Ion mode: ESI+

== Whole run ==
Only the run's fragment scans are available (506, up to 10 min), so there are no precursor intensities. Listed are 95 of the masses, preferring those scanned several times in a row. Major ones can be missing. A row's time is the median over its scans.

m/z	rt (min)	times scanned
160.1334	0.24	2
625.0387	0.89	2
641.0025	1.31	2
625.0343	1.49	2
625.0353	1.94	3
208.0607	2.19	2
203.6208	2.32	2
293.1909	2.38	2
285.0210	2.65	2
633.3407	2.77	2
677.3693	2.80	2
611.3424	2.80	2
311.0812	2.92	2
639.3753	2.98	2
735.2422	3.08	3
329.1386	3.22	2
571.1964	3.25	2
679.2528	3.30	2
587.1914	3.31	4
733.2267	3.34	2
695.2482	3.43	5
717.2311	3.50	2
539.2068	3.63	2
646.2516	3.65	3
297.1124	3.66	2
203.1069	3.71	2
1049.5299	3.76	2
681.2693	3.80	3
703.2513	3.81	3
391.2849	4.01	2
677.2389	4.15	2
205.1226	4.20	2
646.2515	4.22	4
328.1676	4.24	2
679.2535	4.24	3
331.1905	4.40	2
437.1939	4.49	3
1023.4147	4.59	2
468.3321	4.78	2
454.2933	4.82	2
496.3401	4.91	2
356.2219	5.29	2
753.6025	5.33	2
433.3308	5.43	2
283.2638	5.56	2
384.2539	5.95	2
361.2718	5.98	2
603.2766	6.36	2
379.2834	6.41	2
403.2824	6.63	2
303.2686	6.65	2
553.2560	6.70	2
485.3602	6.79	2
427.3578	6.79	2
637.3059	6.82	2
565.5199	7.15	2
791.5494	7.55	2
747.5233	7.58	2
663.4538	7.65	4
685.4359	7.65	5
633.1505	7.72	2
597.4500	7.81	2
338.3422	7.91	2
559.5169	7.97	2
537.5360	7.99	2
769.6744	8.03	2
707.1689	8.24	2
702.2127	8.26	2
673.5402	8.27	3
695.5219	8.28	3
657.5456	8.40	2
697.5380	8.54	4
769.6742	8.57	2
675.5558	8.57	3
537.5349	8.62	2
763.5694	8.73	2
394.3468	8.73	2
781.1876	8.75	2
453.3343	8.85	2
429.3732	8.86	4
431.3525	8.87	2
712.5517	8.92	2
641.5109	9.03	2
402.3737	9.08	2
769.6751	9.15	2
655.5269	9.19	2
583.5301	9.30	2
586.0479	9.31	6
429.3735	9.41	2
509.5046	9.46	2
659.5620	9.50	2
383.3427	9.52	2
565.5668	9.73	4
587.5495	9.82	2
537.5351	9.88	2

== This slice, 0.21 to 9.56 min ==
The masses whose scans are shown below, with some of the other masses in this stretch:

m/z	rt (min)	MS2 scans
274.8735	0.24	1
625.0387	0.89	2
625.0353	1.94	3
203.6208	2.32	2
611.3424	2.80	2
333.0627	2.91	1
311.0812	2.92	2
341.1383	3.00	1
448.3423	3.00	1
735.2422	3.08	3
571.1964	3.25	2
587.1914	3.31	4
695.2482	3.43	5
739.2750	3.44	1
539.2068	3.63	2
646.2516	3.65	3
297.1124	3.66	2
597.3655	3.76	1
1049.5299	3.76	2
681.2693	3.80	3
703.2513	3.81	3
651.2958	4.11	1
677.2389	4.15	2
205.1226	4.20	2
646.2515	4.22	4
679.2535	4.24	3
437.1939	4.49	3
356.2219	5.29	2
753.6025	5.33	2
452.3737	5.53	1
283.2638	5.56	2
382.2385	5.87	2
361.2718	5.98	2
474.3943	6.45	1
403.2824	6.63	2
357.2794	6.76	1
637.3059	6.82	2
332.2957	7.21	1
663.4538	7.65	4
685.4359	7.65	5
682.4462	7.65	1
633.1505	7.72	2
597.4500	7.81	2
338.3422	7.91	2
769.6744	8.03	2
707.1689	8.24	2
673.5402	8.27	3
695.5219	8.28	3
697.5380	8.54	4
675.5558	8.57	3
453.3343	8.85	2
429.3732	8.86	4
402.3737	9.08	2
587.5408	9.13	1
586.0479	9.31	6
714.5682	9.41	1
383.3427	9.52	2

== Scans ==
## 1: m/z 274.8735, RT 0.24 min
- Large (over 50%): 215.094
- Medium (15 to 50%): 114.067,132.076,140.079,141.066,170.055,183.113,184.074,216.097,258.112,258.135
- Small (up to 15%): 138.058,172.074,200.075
Formula: undetermined. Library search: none.

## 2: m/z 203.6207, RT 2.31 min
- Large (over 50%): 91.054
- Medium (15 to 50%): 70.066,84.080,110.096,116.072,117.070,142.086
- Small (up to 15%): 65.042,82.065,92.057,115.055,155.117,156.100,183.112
Formula: undetermined. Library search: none.

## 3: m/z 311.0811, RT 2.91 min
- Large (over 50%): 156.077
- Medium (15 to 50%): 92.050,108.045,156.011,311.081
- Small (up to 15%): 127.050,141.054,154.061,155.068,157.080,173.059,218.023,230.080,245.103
Likely Sulfadimethoxine, COc1cc(NS(=O)(=O)c2ccc(N)cc2)nc(OC)n1 (C12H14N4O4S, [M+H]+). Confidence 0.79. Class: Benzene and substituted derivatives.
Peak formulas, by exact mass:
  92.050 C6H6N+
  108.045 C6H6NO+
  154.061 C6H8N3O2+
  156.011 C6H6NO2S+
  156.077 C6H10N3O2+
  218.023 C6H8N3O4S+ loss of C6H7N
  245.103 C12H13N4O2+ loss of H2O2S
  311.081 precursor
Possible structures for C12H14N4O4S [M+H]+ (probability):
  Sulfadimethoxine, COc1cc(NS(=O)(=O)c2ccc(N)cc2)nc(OC)n1: 0.79
  sulphamoprine, COc1cc(OC)nc(NS(=O)(=O)c2ccc(N)cc2)n1: 0.09
  Sulfadoxine, COc1ncnc(NS(=O)(=O)c2ccc(N)cc2)c1OC: 0.05
  other: 0.07

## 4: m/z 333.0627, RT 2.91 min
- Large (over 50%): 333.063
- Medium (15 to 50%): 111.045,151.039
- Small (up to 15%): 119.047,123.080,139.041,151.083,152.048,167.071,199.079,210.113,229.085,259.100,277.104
Elutes with scan 3, and together they fit one molecule, C12H14N4O4S, as [M+H]+ there and [M+Na]+ here. Going by this scan only: Tentatively Sulfadoxine, COc1ncnc(NS(=O)(=O)c2ccc(N)cc2)c1OC (C12H14N4O4S, [M+Na]+). A better scan would help confirm this. Confidence 0.54.
Peak formulas, by exact mass:
  119.047 C6H8NaO+
  123.080 C8H11O+
  151.039 C8H7O3+
  152.048 C3H10N3O2S+
  167.071 C9H11O3+
  229.085 C12H11N3O2+•
  333.063 precursor
Possible structures for C12H14N4O4S [M+Na]+ (probability):
  Sulfadoxine, COc1ncnc(NS(=O)(=O)c2ccc(N)cc2)c1OC: 0.54
  Sulfadimethoxine, COc1cc(NS(=O)(=O)c2ccc(N)cc2)nc(OC)n1: 0.04
  other: 0.42

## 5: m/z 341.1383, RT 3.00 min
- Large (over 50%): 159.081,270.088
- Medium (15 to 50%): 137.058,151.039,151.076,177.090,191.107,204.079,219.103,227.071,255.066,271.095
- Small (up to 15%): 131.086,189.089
Composition C20H21O5+; not identified further. Confidence 0.94.
Peak formulas, by exact mass:
  131.086 C10H11+
  151.039 C8H7O3+
  151.076 C9H11O2+
  159.081 C11H11O+
  191.107 C12H15O2+
  204.079 C12H12O3+•
  219.103 C13H15O3+
  227.071 C14H11O3+
  255.066 C15H11O4+ loss of C5H10O
Possible structures for C20H22O6 [M+H-H2O]+ (probability):
  pinoresinol, COc1cc(C2OCC3C(c4ccc(O)c(OC)c4)OCC23)ccc1O: 0.13
  other: 0.87

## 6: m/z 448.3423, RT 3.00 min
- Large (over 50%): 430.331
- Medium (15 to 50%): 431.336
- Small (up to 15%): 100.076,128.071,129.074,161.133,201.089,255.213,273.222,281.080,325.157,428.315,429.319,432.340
Composition C27H46NO4+; not identified further.

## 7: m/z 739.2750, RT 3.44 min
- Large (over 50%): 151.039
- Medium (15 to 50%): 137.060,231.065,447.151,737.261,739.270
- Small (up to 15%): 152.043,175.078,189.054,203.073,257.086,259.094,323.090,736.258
Formula: undetermined. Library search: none.

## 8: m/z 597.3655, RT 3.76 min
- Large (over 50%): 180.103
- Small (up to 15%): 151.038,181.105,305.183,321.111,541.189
Tentatively Stercobilinogen, CCC1C(=O)NC(Cc2[nH]c(Cc3[nH]c(CC4NC(=O)C(C)C4CC)c(C)c3CCC(=O)O)c(CCC(=O)O)c2C)C1C (C33H48N4O6, [M+H]+). Confidence 0.69. Class: Tetrapyrroles and derivatives.
Peak formulas, by exact mass:
  151.038 C8H7O3+
  180.103 C10H14NO2+
  305.183 C12H25N4O5+
Possible structures for C33H48N4O6 [M+H]+ (probability):
  Stercobilinogen, CCC1C(=O)NC(Cc2[nH]c(Cc3[nH]c(CC4NC(=O)C(C)C4CC)c(C)c3CCC(=O)O)c(CCC(=O)O)c2C)C1C: 0.69
  other: 0.31

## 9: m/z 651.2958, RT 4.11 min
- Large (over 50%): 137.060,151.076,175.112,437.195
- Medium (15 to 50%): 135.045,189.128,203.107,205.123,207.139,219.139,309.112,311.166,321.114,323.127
Low-mass fragments fit 151.076 C9H11O2+, 137.060 C8H9O2+. Formula: undetermined. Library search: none.

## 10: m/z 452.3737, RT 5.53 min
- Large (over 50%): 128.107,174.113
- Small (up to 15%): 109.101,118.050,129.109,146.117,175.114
Ranked ion formulas (unconfirmed): C27H50NO4+ 0.83. The first would be C27H49NO4 as [M+H]+. Under C27H50NO4+: peaks explained: 174.113 C8H16NO3+, 128.107 C7H14NO+, 118.050 C4H8NO3+. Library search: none.

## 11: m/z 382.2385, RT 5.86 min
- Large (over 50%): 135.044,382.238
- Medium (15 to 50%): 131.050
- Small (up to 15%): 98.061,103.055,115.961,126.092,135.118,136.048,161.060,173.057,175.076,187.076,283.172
Low-mass fragments fit 126.092 C7H12NO+, 103.055 C8H7+. Ranked ion formulas (unconfirmed): C24H32NO3+ 0.47. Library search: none.

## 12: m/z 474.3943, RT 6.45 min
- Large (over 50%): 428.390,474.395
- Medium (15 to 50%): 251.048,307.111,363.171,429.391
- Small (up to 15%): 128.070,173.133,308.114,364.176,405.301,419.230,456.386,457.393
Composition C30H52NO3+; not identified further.

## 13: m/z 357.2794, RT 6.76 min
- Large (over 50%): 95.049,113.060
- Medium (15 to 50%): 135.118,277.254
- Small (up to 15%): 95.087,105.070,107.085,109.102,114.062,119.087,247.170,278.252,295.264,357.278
Tentative composition C24H37O2+. Confidence 0.80.
Peak formulas, by exact mass:
  95.049 C6H7O+
  105.070 C8H9+
  107.085 C8H11+
  109.102 C8H13+
  113.060 C6H9O2+
  119.087 C9H11+
  247.170 C16H23O2+
  277.254 C19H33O+ loss of C5H4O
  357.278 precursor
Possible structures for C24H36O2 [M+H]+ (probability):
  CC=C1CCC2C3C(CCC)CC4=CC(=O)C(O)CC4(C)C3CCC12C: 0.15
  CC=C1CCC2C3C(CCC)CC4=CC(=O)CC(O)C4(C)C3CCC12C: 0.08
  other: 0.77

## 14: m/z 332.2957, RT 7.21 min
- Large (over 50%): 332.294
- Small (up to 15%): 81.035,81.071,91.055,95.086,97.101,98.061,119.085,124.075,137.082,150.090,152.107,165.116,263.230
Low-mass fragments fit 152.107 C9H14NO+, 119.085 C9H11+, 97.101 C7H13+, 95.086 C7H11+. Formula: undetermined. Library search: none.

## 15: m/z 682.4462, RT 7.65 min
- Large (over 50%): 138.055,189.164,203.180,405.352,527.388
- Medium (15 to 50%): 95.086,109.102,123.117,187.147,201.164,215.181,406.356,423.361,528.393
[M+H]+ of C44H59NO5; a weak lead is 7-Epizucchini factor A, CC1(COC(=O)c2ccccc2)CCC2(C)CCC3(C)C4=C(CCC3(C)C2C1)C1(C)CCC(OC(=O)c2ccc(N)cc2)C(C)(C)C1CC4O or something close to it. Confidence 0.51.
Peak formulas, by exact mass:
  95.086 C7H11+
  109.102 C8H13+
  123.117 C9H15+
  138.055 C7H8NO2+
  189.164 C14H21+
  201.164 C15H21+
  203.180 C15H23+
  215.181 C16H23+
  405.352 C30H45+
  527.388 C37H51O2+
Possible structures for C44H59NO5 [M+H]+ (probability):
  7-Epizucchini factor A, CC1(COC(=O)c2ccccc2)CCC2(C)CCC3(C)C4=C(CCC3(C)C2C1)C1(C)CCC(OC(=O)c2ccc(N)cc2)C(C)(C)C1CC4O: 0.42
  other: 0.58

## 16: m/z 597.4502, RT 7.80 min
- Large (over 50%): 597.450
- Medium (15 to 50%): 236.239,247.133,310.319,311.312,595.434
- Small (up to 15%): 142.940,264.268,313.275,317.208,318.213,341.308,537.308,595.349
Tentative composition C33H61N2O7+. A better scan would help confirm this.

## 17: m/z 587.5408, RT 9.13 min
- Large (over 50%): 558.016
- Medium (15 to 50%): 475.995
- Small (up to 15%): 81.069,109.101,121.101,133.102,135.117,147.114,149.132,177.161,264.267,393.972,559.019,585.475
Low-mass fragments fit 135.117 C10H15+, 109.101 C8H13+. Formula: undetermined. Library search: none.

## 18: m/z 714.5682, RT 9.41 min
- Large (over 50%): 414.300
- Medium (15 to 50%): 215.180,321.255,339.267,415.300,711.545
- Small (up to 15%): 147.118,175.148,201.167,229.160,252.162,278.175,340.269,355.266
Composition C44H76NO6+; not identified further. A better scan would help confirm this.

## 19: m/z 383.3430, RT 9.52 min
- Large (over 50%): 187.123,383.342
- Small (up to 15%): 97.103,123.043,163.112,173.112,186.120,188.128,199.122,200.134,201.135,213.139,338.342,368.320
Composition C26H43N2+; not identified further. A better scan would help confirm this. Confidence 0.98.
Peak formulas, by exact mass:
  187.123 C12H15N2+
  199.122 C13H15N2+
  213.139 C14H17N2+
  368.320 C25H40N2+•
  383.342 precursor

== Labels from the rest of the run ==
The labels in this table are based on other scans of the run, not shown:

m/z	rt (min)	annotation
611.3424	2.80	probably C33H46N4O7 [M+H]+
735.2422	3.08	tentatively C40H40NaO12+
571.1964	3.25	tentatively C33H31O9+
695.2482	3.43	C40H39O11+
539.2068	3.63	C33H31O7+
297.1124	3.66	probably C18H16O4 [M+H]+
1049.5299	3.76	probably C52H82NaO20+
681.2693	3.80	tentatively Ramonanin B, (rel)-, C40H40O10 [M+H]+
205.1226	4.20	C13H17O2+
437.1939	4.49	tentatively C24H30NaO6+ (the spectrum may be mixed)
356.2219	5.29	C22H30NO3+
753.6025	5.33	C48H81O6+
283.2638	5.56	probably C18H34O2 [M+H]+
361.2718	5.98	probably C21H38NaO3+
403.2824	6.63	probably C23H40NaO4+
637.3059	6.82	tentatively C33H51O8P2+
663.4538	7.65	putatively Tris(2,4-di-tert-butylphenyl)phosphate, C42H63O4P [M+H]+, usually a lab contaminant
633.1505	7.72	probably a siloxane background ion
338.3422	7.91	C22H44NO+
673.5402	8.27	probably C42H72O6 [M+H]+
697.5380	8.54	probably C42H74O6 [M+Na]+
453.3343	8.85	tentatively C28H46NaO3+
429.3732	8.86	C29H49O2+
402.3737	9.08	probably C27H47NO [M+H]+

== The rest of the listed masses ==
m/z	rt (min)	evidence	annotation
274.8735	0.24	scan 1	no label
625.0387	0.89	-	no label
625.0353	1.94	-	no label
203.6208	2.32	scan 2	no label
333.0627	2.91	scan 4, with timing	tentatively Sulfadoxine, C12H14N4O4S [M+Na]+, often an added standard, though it may just be [M+Na]+ of the molecule that gives 311.0812 (likely Sulfadimethoxine), often an added standard
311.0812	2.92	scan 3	likely Sulfadimethoxine, C12H14N4O4S [M+H]+, often an added standard
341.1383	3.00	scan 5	C20H21O5+
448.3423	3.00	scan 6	probably C27H46NO4+
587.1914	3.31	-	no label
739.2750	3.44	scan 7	no label
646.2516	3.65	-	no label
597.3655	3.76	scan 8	tentatively Stercobilinogen, C33H48N4O6 [M+H]+
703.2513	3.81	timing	probably [M+Na]+ of the molecule that gives 681.2693 (tentatively Ramonanin B, (rel)-)
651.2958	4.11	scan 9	no label
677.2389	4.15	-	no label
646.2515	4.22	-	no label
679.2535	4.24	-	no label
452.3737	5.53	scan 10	no label
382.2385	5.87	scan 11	no label
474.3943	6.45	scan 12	probably C30H52NO3+
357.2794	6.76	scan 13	tentatively C24H37O2+
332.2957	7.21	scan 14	no label
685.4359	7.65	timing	probably [M+Na]+ of the molecule that gives 663.4538 (putatively Tris(2,4-di-tert-butylphenyl)phosphate), usually a lab contaminant
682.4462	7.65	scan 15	tentatively 7-Epizucchini factor A or an isomer, C44H59NO5 [M+H]+
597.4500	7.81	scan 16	tentatively C33H61N2O7+
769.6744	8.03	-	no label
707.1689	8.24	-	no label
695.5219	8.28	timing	probably [M+Na]+ of the molecule that gives 673.5402 (C42H72O6)
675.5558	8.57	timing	probably [M+H]+ of the molecule that gives 697.5380 (C42H74O6)
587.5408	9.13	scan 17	no label
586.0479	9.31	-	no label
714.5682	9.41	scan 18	probably C44H76NO6+
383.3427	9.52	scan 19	probably C26H43N2+

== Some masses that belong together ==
- At 3.80 min, 2 masses probably come from one molecule, tentatively Ramonanin B, (rel)- (C40H40O10): 681.2693 [M+H]+ and 703.2513 [M+Na]+.
- At 7.65 min, 2 masses probably come from one molecule, putatively Tris(2,4-di-tert-butylphenyl)phosphate (C42H63O4P), usually a lab contaminant: 663.4538 [M+H]+ and 685.4359 [M+Na]+.
- At 8.27 min, 2 masses probably come from one molecule, C42H72O6: 673.5402 [M+H]+ and 695.5219 [M+Na]+.
- At 8.54 min, 2 masses probably come from one molecule, C42H74O6: 697.5380 [M+Na]+ and 675.5558 [M+H]+.